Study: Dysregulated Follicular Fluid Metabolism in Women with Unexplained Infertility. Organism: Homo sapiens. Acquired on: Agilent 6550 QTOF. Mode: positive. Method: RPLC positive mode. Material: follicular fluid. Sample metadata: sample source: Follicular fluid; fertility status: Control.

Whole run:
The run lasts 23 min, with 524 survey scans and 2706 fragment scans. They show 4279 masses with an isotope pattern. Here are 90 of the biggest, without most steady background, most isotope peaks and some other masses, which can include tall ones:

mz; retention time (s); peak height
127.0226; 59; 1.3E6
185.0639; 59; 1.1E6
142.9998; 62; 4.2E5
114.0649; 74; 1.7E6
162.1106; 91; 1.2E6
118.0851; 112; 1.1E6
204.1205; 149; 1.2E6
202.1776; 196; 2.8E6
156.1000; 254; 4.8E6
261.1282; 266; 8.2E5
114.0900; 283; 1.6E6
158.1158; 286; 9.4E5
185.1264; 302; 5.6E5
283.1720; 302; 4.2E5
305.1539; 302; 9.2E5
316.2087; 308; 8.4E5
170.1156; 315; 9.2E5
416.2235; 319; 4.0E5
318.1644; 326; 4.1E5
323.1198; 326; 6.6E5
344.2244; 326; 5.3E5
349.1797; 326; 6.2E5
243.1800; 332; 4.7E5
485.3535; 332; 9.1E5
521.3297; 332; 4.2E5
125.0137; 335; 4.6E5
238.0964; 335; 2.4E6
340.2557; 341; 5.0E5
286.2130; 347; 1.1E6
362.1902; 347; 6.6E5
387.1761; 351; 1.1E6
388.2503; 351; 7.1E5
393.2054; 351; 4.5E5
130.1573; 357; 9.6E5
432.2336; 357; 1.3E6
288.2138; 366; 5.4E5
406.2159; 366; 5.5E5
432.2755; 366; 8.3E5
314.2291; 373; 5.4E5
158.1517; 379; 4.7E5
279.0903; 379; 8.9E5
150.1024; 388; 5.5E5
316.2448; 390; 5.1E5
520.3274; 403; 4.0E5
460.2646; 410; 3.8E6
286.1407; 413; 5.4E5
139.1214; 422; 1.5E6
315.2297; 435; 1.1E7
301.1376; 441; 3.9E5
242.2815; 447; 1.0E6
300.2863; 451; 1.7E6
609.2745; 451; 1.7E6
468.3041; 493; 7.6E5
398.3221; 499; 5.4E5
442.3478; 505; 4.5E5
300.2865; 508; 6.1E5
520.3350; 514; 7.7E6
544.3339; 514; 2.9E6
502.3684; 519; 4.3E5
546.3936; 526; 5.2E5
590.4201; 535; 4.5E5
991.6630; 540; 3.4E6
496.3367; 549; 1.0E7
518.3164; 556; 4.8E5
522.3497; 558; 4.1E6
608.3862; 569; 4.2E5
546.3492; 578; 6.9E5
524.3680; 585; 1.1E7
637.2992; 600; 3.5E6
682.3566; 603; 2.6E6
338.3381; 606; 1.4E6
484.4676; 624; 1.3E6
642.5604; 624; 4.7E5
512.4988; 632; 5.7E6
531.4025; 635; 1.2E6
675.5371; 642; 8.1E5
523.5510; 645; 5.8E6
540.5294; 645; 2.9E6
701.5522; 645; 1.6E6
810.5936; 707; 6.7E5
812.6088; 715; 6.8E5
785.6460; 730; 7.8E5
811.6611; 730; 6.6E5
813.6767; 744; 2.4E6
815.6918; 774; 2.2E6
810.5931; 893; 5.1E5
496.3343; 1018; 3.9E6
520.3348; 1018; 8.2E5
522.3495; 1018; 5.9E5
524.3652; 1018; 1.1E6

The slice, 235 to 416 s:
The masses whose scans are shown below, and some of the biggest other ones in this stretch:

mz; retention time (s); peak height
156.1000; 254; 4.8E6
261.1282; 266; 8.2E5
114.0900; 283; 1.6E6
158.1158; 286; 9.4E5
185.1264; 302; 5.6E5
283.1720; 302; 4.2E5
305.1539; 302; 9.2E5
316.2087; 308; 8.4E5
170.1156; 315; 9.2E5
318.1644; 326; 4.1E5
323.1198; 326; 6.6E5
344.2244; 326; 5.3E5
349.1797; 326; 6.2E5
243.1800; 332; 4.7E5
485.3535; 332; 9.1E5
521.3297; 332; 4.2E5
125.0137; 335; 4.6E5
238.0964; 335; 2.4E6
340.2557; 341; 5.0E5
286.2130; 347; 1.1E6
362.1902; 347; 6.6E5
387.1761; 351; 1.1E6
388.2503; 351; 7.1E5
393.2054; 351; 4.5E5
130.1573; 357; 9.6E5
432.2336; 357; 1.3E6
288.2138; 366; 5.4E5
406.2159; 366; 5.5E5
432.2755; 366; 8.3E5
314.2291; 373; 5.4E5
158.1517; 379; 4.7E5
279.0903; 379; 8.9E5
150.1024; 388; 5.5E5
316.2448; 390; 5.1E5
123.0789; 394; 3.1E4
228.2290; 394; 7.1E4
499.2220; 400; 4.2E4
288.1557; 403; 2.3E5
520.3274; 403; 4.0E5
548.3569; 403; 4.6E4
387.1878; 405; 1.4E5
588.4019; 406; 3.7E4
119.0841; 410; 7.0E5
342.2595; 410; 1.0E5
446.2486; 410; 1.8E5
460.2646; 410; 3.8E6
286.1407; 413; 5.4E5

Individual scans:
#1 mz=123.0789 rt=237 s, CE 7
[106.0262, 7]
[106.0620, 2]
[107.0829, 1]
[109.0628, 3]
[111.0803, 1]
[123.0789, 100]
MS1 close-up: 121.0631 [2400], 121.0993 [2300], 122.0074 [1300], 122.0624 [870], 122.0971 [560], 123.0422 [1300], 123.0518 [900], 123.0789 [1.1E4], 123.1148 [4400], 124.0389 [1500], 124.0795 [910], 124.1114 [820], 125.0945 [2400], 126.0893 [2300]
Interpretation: Composition C8H11O+; not identified further. A better scan would help confirm this.

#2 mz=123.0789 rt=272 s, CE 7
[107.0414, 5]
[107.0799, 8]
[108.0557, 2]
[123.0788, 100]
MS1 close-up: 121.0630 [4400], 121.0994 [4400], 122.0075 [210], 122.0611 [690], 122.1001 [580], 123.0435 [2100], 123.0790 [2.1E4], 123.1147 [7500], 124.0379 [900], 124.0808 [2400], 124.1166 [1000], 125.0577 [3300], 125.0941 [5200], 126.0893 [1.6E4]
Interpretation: Composition C8H11O+; not identified further. A better scan would help confirm this.

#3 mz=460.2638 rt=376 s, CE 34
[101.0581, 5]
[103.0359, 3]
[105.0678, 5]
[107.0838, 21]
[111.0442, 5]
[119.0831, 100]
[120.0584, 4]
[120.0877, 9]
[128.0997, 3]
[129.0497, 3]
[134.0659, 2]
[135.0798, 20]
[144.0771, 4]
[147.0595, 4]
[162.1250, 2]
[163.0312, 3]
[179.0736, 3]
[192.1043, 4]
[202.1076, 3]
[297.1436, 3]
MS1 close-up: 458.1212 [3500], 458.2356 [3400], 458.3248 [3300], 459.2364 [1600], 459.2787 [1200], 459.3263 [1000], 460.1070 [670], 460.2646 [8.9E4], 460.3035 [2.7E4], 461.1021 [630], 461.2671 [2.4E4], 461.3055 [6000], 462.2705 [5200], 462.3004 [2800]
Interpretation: Tentative composition C26H38NO6+. A better scan would help confirm this. Some main peaks are unassigned, so the spectrum may be mixed.

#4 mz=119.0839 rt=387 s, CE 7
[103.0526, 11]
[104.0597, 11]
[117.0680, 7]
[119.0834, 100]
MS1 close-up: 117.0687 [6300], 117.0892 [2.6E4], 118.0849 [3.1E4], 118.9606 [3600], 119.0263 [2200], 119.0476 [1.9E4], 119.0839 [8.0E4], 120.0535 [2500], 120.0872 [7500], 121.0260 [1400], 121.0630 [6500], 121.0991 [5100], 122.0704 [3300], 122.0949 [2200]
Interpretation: Composition C9H11+; not identified further. A better scan would help confirm this.

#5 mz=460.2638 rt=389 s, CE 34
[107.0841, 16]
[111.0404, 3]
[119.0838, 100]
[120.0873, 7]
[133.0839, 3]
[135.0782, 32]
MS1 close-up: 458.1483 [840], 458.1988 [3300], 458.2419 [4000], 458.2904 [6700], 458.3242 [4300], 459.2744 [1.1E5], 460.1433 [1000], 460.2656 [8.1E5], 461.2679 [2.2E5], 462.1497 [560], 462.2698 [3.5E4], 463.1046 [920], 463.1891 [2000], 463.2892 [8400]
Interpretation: Small ions: 119.0838 C9H11+, 107.0841 C8H11+.

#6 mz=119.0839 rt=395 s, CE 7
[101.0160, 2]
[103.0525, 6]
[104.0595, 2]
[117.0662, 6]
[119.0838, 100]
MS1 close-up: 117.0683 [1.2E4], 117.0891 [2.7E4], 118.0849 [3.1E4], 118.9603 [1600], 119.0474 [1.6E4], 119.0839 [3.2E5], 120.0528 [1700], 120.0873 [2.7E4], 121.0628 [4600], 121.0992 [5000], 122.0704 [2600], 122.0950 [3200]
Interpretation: Composition C9H11+; not identified further. A better scan would help confirm this.

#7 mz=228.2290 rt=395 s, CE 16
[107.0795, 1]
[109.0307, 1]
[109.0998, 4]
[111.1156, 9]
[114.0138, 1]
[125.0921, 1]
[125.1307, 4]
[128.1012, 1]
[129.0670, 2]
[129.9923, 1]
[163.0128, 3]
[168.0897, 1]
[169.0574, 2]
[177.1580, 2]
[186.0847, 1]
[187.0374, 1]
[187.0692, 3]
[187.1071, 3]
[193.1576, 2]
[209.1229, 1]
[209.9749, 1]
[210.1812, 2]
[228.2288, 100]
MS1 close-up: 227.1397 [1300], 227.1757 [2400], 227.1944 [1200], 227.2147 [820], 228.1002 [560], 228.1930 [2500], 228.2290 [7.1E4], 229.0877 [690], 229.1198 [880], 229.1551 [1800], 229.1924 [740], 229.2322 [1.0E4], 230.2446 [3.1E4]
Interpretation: Small ions: 125.1307 C9H17+, 111.1156 C8H15+.

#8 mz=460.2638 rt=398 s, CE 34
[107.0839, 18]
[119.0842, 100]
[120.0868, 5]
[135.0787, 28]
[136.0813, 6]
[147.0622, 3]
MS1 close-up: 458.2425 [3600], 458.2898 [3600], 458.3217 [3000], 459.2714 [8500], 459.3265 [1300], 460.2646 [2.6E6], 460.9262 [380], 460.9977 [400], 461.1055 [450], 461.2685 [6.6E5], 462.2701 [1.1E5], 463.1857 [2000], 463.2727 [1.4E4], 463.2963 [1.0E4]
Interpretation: Tentative composition C26H38NO6+. A better scan would help confirm this.
Fragment ions: 135.0787 = C9H11O+; 119.0842 = C9H11+; 107.0839 = C8H11+

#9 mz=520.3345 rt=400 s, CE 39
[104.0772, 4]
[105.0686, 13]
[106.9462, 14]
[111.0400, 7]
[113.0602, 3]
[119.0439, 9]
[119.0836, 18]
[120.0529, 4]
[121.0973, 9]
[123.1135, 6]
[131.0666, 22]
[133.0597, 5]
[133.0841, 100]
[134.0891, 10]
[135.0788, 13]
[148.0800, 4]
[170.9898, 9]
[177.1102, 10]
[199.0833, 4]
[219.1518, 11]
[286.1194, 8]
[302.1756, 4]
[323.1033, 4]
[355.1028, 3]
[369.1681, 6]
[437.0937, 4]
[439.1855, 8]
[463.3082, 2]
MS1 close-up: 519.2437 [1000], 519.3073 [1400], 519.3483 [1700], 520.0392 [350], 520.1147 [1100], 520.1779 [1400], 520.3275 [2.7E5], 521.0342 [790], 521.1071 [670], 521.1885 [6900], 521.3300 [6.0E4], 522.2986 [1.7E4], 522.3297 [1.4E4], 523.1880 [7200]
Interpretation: Small ions: 119.0836 C9H11+, 105.0686 C8H9+.

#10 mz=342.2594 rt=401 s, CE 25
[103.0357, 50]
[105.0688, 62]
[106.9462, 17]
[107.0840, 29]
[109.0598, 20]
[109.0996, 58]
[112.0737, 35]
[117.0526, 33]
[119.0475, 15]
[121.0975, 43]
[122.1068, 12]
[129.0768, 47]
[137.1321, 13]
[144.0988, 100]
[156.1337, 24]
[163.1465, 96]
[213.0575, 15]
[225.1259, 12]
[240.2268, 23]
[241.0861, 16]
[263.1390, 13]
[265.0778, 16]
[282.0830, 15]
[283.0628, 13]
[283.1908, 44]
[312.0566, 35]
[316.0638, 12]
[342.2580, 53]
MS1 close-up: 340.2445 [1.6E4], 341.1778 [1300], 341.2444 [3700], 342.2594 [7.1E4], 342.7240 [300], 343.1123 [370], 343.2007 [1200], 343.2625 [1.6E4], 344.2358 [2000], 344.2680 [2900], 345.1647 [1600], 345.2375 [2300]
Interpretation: Small ions: 137.1321 C10H17+, 109.0996 C8H13+, 107.0840 C8H11+, 105.0688 C8H9+.

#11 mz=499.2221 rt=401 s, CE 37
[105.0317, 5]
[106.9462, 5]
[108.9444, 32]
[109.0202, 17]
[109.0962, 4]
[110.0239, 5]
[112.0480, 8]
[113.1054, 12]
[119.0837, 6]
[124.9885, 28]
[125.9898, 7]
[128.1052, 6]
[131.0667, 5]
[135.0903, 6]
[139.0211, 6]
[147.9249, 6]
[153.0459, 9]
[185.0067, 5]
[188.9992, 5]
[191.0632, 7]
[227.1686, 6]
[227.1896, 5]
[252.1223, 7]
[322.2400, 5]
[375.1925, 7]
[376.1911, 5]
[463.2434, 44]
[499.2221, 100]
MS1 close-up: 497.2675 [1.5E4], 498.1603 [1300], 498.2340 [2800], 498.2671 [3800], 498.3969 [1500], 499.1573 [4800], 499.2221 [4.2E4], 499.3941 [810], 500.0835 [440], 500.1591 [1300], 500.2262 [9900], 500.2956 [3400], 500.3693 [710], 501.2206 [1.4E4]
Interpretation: Neutral losses: HCl to 463.2434. Small ions: 135.0903 C8H11N2+, 119.0837 C9H11+.

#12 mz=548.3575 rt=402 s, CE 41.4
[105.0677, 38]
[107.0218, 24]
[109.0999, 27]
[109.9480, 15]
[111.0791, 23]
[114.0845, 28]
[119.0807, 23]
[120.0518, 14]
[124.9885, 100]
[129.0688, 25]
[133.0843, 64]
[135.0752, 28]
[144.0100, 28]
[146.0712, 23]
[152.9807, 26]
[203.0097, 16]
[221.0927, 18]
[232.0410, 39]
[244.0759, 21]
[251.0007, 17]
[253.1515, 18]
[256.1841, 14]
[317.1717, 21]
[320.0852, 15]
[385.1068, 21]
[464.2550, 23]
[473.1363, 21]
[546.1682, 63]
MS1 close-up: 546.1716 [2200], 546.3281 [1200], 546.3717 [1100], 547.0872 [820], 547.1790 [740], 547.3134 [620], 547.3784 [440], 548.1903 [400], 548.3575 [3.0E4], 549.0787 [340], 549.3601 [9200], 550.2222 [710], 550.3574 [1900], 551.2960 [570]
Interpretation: Small ions: 129.0688 C10H9+, 119.0807 C4H11N2O2+, 109.0999 C8H13+.

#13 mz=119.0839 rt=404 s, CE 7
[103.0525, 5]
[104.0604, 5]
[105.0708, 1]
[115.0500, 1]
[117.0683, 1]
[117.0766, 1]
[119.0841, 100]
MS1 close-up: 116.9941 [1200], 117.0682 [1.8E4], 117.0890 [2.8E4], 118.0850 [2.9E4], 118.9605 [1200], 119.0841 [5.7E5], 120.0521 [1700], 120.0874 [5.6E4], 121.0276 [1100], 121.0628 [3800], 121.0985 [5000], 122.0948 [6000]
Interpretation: Appears at about the same time as scan 8, which has this ion among its fragments, so it may be a piece broken off in the ion source. Without that clue: Composition C9H11+; not identified further.
Fragment ions: 119.0841 = C9H11+ (precursor); 104.0604 = C8H8+•; 103.0525 = C8H7+

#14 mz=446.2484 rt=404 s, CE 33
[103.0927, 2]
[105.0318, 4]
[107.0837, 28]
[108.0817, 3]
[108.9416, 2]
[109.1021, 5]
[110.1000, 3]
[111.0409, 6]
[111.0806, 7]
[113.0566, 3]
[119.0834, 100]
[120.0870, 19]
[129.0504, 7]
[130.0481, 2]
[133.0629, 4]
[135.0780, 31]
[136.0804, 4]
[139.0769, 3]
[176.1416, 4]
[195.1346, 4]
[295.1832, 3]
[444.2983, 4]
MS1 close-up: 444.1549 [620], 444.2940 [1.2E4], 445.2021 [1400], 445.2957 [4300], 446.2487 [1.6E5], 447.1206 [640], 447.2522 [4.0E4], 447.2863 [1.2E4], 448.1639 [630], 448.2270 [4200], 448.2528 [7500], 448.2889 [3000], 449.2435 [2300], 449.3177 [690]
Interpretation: Composition C25H36NO6+; not identified further. A better scan would help confirm this. Some main peaks are unassigned, so the spectrum may be mixed.

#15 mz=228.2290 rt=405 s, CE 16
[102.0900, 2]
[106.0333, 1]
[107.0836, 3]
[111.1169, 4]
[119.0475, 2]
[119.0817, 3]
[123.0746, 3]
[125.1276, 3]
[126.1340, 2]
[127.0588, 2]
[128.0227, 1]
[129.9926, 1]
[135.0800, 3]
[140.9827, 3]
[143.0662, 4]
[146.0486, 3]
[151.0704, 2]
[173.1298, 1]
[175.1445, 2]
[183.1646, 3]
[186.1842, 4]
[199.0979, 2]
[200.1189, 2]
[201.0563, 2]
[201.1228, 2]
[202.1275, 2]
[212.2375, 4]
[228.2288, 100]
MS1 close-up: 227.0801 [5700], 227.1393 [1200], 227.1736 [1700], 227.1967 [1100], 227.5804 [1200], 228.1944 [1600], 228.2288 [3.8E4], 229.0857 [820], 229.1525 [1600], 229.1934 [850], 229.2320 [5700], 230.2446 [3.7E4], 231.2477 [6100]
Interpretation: No annotation.

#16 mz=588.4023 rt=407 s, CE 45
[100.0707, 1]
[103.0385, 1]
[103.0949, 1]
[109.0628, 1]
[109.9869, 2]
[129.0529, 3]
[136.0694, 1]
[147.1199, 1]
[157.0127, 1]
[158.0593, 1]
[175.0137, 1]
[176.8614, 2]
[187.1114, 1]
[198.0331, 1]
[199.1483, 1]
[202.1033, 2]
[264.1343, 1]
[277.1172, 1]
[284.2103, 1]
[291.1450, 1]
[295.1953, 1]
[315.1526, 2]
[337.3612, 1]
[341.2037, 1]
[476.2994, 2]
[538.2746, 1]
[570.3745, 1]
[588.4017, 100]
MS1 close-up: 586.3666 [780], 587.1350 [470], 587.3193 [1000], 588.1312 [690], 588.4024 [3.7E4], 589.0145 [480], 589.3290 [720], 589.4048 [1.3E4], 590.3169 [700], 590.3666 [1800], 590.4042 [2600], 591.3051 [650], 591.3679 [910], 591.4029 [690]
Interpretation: Small ions: 103.0385 C4H7O3+.

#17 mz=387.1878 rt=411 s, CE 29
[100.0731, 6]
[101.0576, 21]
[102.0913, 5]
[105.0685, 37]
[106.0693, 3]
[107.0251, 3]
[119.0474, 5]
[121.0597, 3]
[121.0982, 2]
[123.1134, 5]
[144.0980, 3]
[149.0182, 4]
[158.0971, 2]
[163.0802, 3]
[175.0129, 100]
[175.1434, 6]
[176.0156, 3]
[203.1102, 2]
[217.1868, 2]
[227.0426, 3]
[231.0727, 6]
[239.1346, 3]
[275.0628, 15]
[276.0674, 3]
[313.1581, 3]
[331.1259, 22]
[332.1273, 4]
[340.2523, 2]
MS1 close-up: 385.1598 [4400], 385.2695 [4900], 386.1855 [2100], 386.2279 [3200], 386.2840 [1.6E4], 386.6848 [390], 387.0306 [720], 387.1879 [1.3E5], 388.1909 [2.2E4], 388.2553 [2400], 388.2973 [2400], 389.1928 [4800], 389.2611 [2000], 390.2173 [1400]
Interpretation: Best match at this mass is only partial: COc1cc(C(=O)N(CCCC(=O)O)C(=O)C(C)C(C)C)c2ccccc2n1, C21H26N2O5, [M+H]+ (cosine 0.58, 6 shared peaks). Neutral losses: C4H8 to 331.1259. Small ions: 105.0685 C8H9+, 102.0913 C5H12NO+.

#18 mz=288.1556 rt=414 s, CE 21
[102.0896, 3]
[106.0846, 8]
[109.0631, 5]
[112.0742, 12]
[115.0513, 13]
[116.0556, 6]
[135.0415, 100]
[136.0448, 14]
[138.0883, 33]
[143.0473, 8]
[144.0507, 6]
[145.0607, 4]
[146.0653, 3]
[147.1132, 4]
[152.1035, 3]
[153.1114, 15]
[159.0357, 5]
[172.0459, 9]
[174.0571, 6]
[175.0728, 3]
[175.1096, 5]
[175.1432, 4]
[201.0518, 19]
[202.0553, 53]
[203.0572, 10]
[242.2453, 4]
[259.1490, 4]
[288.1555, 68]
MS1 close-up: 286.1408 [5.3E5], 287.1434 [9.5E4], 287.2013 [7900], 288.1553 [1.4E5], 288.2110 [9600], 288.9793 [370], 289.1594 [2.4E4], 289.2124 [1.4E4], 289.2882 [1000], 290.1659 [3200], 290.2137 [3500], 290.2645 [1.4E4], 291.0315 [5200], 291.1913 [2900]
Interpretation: Small ions: 153.1114 C7H13N4+, 106.0846 C4H12NO2+.

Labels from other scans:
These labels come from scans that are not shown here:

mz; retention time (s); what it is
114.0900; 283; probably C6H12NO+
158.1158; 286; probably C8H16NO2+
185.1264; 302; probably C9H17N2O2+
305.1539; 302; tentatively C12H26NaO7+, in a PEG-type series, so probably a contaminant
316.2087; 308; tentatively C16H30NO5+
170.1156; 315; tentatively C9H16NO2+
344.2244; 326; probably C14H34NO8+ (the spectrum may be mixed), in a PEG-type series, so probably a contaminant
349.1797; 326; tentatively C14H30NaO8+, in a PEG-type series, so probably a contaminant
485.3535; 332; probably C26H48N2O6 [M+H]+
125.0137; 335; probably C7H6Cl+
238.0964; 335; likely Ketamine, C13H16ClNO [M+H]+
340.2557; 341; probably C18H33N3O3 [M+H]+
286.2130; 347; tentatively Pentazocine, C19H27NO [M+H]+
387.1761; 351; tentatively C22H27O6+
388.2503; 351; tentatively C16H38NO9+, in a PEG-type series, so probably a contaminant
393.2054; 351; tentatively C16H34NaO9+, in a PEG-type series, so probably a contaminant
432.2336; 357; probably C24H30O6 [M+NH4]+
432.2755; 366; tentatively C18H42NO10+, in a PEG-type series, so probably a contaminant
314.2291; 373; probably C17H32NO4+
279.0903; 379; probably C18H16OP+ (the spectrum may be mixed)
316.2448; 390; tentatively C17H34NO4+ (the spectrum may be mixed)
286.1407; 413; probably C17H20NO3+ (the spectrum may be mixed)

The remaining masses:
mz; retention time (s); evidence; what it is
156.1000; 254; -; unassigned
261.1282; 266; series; probably a PEG-type polymer or detergent, in a series with steps of C2H4O
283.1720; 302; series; probably a PEG-type polymer or detergent, in a series with steps of C2H4O
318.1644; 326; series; probably a PEG-type polymer or detergent, in a series with steps of C2H4O
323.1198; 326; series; probably a PEG-type polymer or detergent, in a series with steps of C2H4O
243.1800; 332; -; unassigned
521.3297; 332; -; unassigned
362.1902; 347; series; probably a PEG-type polymer or detergent, in a series with steps of C2H4O
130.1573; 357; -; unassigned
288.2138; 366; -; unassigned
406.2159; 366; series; probably a PEG-type polymer or detergent, in a series with steps of C2H4O
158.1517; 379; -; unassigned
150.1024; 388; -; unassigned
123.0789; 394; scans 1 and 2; probably C8H11O+
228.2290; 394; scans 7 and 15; unassigned
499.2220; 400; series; probably a PEG-type polymer or detergent, in a series with steps of C2H4O
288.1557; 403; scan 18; unassigned
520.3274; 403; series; probably a PEG-type polymer or detergent, in a series with steps of C2H4O
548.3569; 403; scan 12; unassigned
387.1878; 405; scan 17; unassigned
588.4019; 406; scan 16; unassigned
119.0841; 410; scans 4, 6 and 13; probably C9H11+
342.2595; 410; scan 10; unassigned
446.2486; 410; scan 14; probably C25H36NO6+ (the spectrum may be mixed)
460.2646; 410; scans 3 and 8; tentatively C26H38NO6+ (the spectrum may be mixed)